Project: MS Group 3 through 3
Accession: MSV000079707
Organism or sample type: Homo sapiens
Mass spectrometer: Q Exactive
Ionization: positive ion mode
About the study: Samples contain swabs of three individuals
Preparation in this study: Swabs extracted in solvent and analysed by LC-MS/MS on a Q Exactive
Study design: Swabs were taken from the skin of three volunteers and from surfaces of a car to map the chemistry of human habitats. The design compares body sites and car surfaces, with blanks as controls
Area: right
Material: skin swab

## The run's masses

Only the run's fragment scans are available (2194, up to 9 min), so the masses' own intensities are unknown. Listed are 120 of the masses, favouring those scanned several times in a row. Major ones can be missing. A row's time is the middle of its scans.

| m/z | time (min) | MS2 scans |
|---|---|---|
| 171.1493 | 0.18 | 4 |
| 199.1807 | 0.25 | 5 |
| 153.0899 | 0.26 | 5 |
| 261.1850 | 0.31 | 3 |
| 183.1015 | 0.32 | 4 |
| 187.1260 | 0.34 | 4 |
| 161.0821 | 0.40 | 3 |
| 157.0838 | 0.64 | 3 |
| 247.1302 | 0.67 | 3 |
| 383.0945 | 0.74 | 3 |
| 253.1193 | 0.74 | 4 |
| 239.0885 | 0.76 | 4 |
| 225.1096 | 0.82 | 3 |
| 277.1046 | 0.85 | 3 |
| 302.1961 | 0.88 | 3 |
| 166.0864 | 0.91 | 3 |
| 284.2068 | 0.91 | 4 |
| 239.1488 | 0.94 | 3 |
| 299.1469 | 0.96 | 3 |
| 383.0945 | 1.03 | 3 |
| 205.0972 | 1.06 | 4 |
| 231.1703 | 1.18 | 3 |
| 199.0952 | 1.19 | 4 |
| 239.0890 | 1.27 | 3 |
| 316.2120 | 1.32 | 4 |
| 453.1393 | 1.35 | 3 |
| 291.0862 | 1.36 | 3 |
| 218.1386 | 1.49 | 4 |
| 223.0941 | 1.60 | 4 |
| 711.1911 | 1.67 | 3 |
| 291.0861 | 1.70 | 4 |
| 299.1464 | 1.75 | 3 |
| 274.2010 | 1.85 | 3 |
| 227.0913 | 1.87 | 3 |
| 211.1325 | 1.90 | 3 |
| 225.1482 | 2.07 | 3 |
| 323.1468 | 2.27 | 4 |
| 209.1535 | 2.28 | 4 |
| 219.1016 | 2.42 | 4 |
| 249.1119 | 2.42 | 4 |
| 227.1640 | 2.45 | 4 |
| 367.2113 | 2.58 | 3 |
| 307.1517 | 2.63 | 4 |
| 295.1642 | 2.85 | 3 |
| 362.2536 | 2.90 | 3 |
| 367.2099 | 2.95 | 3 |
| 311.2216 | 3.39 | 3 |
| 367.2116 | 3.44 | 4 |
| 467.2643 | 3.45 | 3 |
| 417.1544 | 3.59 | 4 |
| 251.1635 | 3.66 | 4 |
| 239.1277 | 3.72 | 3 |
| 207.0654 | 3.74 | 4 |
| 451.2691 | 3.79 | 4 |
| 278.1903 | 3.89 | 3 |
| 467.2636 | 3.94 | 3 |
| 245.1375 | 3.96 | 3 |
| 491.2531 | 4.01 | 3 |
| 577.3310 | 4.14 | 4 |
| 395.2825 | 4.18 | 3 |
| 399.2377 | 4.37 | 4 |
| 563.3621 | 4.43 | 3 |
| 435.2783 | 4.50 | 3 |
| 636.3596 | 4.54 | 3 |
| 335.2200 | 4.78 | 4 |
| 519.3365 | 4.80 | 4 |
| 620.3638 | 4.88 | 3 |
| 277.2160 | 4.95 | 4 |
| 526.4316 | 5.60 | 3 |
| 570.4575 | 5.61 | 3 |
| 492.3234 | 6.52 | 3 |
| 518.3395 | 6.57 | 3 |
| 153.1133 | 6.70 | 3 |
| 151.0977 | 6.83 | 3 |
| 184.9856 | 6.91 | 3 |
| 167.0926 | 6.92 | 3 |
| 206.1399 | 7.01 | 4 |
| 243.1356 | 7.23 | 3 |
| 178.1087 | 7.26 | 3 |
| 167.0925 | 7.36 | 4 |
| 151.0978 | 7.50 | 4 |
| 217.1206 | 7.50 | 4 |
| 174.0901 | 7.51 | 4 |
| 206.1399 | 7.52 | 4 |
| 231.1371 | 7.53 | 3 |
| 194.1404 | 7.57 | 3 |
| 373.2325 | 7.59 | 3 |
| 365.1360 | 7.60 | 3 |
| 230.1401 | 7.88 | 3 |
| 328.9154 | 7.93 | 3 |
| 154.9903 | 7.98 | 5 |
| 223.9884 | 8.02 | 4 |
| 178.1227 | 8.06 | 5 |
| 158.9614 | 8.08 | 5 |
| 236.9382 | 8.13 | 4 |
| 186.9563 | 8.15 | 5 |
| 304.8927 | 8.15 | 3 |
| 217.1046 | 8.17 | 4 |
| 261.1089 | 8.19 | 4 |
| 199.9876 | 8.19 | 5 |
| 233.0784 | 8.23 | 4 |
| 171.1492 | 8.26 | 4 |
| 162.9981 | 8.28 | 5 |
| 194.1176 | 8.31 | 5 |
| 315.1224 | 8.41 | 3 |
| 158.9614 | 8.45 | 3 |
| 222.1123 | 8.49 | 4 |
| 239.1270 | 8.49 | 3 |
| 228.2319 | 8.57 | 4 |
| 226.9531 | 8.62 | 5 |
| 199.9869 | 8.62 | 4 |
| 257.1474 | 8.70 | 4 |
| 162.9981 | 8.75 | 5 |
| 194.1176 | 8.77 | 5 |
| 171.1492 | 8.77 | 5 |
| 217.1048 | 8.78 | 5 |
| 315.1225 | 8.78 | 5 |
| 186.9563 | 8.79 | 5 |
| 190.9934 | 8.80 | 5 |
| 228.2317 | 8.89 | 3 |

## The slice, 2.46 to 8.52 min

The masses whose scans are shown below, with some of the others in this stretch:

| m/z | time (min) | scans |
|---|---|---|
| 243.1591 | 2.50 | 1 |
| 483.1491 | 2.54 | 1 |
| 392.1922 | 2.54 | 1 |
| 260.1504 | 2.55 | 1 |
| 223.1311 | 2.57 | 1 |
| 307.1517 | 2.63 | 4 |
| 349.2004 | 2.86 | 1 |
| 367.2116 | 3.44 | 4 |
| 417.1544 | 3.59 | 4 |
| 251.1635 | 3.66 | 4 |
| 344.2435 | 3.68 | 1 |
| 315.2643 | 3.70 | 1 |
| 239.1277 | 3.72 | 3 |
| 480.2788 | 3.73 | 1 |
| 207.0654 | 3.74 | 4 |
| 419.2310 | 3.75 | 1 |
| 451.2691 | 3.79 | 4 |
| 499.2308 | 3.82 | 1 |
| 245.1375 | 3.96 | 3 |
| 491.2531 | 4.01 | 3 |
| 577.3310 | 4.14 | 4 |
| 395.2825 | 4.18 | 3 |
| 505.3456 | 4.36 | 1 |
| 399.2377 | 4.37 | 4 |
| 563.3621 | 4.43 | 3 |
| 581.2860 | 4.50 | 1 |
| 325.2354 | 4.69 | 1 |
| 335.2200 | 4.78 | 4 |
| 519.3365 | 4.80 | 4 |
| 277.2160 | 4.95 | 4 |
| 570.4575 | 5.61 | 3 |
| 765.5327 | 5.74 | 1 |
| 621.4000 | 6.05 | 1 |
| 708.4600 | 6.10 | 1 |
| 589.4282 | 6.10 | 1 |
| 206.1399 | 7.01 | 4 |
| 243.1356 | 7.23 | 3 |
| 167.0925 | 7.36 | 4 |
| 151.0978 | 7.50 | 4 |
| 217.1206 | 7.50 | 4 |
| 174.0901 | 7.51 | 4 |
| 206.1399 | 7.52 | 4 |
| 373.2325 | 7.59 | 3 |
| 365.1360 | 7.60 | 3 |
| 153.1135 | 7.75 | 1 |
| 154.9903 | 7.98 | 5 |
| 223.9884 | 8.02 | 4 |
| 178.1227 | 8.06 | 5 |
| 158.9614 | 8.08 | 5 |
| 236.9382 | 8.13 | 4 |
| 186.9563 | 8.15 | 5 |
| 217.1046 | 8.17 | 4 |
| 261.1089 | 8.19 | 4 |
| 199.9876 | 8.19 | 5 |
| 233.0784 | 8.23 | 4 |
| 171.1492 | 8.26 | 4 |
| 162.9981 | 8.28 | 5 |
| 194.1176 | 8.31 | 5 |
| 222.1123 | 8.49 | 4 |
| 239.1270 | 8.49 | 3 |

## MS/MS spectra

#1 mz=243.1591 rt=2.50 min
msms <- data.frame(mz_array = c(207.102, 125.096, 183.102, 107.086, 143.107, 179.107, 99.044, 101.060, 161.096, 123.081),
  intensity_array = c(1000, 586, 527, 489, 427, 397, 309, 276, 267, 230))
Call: C13H23O4+; most likely C13H22O4 as [M+H]+. No structure assigned.
Assigned peaks: 183.102 = C10H15O3+ (C3H8O lost); 179.107 = C11H15O2+; 161.096 = C11H13O+; 143.107 = C8H15O2+ (C5H8O2 lost); 107.086 = C8H11+ (C5H12O4 lost); 101.060 = C5H9O2+ (C8H14O2 lost); 99.044 = C5H7O2+ (C8H16O2 lost)

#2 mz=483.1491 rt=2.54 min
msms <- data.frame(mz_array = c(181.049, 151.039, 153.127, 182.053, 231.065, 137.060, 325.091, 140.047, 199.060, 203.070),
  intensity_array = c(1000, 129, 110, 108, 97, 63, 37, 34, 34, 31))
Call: C22H27O12+; most likely C22H26O12 as [M+H]+. No structure assigned. Class: Tannins.
Assigned peaks: 231.065 = C13H11O4+; 181.049 = C9H9O4+; 153.127 = C10H17O+; 151.039 = C8H7O3+; 137.060 = C8H9O2+
Ranked candidates for C22H26O12 [M+H]+: COc1cc(OC2OC(COC(=O)c3cc(OC)c(O)c(OC)c3)C(O)C(O)C2O)ccc1O (13%); 4-Hydroxy-2-methoxyphenol 1-O-(6-O-syringoyl)glucoside, COc1cc(O)ccc1OC1OC(COC(=O)c2cc(OC)c(O)c(OC)c2)C(O)C(O)C1O (7%); not listed (80%)

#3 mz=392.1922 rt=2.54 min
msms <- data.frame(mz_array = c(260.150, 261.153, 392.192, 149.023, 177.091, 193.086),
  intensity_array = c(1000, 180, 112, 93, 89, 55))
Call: Probably not a sample metabolite as such: magnesium adduct ion, MgC16H33N2O5Cl+.

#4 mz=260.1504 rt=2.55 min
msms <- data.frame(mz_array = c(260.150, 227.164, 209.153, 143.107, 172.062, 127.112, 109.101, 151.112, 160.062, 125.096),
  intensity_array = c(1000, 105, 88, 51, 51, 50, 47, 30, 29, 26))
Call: Best ion formula, uncertain: C12H22NO5+. The call may need more than this one scan.

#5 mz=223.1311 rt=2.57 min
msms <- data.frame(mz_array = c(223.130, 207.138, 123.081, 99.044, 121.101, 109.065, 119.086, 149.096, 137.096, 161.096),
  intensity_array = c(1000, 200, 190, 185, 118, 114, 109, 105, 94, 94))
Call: Fragments with one fitting formula: 149.096 C10H13O+, 137.096 C9H13O+, 119.086 C9H11+, 99.044 C5H7O2+. No confident formula. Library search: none.

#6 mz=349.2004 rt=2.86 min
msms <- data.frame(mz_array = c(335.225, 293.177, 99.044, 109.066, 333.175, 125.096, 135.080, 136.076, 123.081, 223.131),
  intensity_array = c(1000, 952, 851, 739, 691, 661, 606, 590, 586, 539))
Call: Fragments with one fitting formula: 136.076 C8H10NO+, 99.044 C5H7O2+. Possible markers: 136.076 (tyrosine immonium). No confident formula. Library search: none.

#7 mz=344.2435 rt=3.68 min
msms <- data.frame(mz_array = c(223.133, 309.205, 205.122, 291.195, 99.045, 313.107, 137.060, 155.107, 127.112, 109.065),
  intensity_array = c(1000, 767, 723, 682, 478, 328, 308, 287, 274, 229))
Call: C18H34NO5+; most likely C18H30O5 as [M+NH4]+. No structure assigned.
Assigned peaks: 309.205 = C18H29O4+ (H2O + NH3 lost); 291.195 = C18H27O3+ (2 H2O + NH3 lost); 155.107 = C9H15O2+ (C9H19NO3 lost); 137.060 = C8H9O2+; 127.112 = C8H15O+; 109.065 = C7H9O+; 99.045 = C5H7O2+

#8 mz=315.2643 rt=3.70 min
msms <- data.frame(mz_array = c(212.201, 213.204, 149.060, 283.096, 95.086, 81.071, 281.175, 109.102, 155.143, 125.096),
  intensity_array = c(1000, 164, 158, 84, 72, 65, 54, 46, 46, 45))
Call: [M+H]+ of C17H34N2O3; best candidate, uncertain: 2-[3-(decanoylamino)propyl-dimethylazaniumyl]acetate, CCCCCCCCCC(=O)NCCC[N+](C)(C)CC(=O)[O-].
Assigned peaks: 212.201 = C13H26NO+ (C4H9NO2 lost); 155.143 = C10H19O+ (C7H16N2O2 lost); 149.060 = C9H9O2+; 109.102 = C8H13+; 95.086 = C7H11+; 81.071 = C6H9+
Ranked candidates for C17H34N2O3 [M+H]+: 2-[3-(decanoylamino)propyl-dimethylazaniumyl]acetate, CCCCCCCCCC(=O)NCCC[N+](C)(C)CC(=O)[O-] (65%); not listed (35%)

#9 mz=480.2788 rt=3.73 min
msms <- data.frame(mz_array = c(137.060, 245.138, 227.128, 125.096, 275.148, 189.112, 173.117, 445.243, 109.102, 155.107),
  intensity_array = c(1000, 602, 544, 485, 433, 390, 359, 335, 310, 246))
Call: Best ion formula, uncertain: C22H42NO10+.
Assigned peaks: 445.243 = C22H37O9+ (H2O + NH3 lost); 275.148 = C13H23O6+; 245.138 = C12H21O5+; 227.128 = C12H19O4+; 189.112 = C9H17O4+; 173.117 = C9H17O3+; 155.107 = C9H15O2+; 137.060 = C8H9O2+; 109.102 = C8H13+

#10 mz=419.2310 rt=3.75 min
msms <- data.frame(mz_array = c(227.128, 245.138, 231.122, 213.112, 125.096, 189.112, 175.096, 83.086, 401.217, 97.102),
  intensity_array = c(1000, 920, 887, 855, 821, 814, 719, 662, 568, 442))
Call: Probably not a sample metabolite as such: magnesium adduct ion, MgC17H36N4O4Cl+.

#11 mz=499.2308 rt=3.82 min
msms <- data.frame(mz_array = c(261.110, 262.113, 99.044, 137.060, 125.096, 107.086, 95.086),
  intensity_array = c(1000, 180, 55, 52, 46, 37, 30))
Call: Fragments with one fitting formula: 99.044 C5H7O2+. Ranked ion formulas (unconfirmed): C21H40O11P+ 0.13. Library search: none.

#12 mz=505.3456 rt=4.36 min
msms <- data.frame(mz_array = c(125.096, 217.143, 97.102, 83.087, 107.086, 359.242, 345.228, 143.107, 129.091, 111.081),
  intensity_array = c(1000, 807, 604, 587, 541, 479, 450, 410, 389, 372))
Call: Fragments with one fitting formula: 143.107 C8H15O2+, 129.091 C7H13O2+, 111.081 C7H11O+, 107.086 C8H11+, 97.102 C7H13+. No confident formula. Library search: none.

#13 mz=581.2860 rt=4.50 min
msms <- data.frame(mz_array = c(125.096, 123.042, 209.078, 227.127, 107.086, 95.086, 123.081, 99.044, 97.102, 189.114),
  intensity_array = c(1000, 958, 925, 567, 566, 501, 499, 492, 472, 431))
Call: Fragments with one fitting formula: 107.086 C8H11+, 99.044 C5H7O2+, 97.102 C7H13+, 95.086 C7H11+. No confident formula. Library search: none.

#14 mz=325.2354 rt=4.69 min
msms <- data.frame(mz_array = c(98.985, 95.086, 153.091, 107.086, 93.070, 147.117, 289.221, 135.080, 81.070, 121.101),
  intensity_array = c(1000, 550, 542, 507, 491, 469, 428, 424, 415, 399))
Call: Best ion formula, uncertain: C19H33O4+. This ion alone may not settle the call.
Assigned peaks: 153.091 = C9H13O2+ (C10H20O2 lost); 147.117 = C11H15+ (C8H18O4 lost); 107.086 = C8H11+; 95.086 = C7H11+; 93.070 = C7H9+; 81.070 = C6H9+

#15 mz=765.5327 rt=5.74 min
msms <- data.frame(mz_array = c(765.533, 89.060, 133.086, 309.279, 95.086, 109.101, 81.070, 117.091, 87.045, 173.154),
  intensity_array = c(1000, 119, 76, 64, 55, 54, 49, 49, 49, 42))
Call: C38H78NaO13+; most likely C38H78O13 as [M+Na]+. No structure assigned. Class: Organooxygen compounds. This ion alone may not settle the call.
Assigned peaks: 765.533 = precursor; 309.279 = C20H37O2+; 173.154 = C10H21O2+; 133.086 = C6H13O3+; 117.091 = C6H13O2+; 109.101 = C8H13+; 95.086 = C7H11+; 89.060 = C4H9O2+; 87.045 = C4H7O2+; 81.070 = C6H9+

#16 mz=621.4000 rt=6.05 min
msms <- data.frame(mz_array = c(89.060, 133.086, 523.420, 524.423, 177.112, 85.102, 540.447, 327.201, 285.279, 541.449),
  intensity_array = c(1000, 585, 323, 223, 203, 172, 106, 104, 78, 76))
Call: Best ion formula, uncertain: C30H62KO10+. This ion alone may not settle the call.
Assigned peaks: 523.420 = C28H59O8+ (C2H3KO2 lost); 327.201 = C14H31O8+; 285.279 = C18H37O2+; 177.112 = C8H17O4+; 133.086 = C6H13O3+; 89.060 = C4H9O2+; 85.102 = C6H13+

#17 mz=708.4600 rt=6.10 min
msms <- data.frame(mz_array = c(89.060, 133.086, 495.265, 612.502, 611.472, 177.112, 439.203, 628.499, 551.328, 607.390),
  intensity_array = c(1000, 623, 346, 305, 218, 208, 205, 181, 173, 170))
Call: Fragments with one fitting formula: 133.086 C6H13O3+, 89.060 C4H9O2+. Possible markers: 133.086 (polyethylene glycol unit), 89.060 (polyethylene glycol unit). No confident formula. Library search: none.

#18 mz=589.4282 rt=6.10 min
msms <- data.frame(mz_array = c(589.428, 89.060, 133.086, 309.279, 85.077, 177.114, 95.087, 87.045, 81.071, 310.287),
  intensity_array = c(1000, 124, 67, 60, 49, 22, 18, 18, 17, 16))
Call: Tentatively CCCCCCCCCCCCCCOCCOCCOCCOCCOCCOCCOCCOCCO or a related isomer (C30H62O9, [M+Na]+). Class: Organooxygen compounds. This ion alone may not settle the call.
Assigned peaks: 589.428 = precursor; 309.279 = C20H37O2+; 133.086 = C6H13O3+; 89.060 = C4H9O2+

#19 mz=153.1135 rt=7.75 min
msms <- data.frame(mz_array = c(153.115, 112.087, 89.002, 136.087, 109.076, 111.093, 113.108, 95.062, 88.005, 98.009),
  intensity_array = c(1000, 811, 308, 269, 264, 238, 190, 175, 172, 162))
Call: Precursor loses NH3 to 136.087. Fragments with one fitting formula: 136.087 C7H10N3+, 109.076 C6H9N2+. No confident formula. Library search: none.

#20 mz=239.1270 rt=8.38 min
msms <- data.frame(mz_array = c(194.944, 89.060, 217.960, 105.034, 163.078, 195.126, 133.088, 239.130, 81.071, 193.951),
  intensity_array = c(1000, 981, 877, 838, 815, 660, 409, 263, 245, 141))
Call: Fragments with one fitting formula: 89.060 C4H9O2+. Possible markers: 89.060 (polyethylene glycol unit). No confident formula. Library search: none.

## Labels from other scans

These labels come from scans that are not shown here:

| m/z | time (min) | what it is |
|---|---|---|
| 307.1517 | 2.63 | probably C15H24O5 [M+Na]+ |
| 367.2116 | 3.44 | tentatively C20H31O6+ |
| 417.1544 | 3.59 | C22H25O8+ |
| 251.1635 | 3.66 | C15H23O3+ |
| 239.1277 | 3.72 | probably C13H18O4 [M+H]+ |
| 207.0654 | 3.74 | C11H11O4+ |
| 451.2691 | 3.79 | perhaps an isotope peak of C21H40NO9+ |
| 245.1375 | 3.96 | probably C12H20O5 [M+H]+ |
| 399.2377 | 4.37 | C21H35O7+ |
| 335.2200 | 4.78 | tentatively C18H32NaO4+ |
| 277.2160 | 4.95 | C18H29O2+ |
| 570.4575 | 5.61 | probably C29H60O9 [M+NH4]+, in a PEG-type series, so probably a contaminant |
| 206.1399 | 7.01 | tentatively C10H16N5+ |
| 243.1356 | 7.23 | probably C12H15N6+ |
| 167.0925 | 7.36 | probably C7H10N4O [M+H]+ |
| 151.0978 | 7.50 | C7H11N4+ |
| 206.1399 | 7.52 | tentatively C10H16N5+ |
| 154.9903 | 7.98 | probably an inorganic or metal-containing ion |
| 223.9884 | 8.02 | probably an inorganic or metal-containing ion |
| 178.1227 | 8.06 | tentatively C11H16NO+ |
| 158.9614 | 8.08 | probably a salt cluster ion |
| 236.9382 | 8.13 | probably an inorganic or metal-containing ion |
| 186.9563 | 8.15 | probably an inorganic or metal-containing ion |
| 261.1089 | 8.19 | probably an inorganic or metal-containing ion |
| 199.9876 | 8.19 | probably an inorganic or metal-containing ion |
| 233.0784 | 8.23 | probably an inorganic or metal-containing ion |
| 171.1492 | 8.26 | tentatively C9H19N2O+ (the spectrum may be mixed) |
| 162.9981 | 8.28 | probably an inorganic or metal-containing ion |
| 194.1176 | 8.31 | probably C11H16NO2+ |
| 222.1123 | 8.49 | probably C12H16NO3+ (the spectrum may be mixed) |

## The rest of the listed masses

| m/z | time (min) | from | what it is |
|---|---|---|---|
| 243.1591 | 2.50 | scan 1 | probably C13H22O4 [M+H]+ |
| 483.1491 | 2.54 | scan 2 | probably C22H26O12 [M+H]+ |
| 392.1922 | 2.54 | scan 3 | probably a magnesium adduct ion |
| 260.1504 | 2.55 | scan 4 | tentatively C12H22NO5+ |
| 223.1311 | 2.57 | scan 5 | not assigned |
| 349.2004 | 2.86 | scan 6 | not assigned |
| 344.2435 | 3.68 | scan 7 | probably C18H30O5 [M+NH4]+ |
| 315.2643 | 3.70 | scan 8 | tentatively 2-[3-(decanoylamino)propyl-dimethylazaniumyl]acetate, C17H34N2O3 [M+H]+, usually a lab contaminant |
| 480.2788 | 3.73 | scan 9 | tentatively C22H42NO10+ |
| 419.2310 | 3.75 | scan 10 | probably a magnesium adduct ion |
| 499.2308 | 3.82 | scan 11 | not assigned |
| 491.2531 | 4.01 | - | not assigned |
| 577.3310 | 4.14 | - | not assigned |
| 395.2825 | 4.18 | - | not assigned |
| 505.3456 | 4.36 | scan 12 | not assigned |
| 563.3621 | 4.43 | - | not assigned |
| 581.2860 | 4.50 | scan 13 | not assigned |
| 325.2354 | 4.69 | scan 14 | tentatively C19H33O4+ |
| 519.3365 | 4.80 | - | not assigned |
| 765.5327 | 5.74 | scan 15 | probably C38H78O13 [M+Na]+ |
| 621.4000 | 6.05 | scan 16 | tentatively C30H62KO10+ |
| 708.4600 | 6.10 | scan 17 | not assigned |
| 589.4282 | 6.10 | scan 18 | tentatively CCCCCCCCCCCCCCOCCOCCOCCOCCOCCOCCOCCOCCO or an isomer, C30H62O9 [M+Na]+, usually a lab contaminant |
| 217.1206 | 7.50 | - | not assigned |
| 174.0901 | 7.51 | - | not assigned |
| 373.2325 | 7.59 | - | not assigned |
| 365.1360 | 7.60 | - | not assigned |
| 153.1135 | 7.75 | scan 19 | not assigned |
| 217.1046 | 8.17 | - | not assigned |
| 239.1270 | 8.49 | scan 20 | not assigned |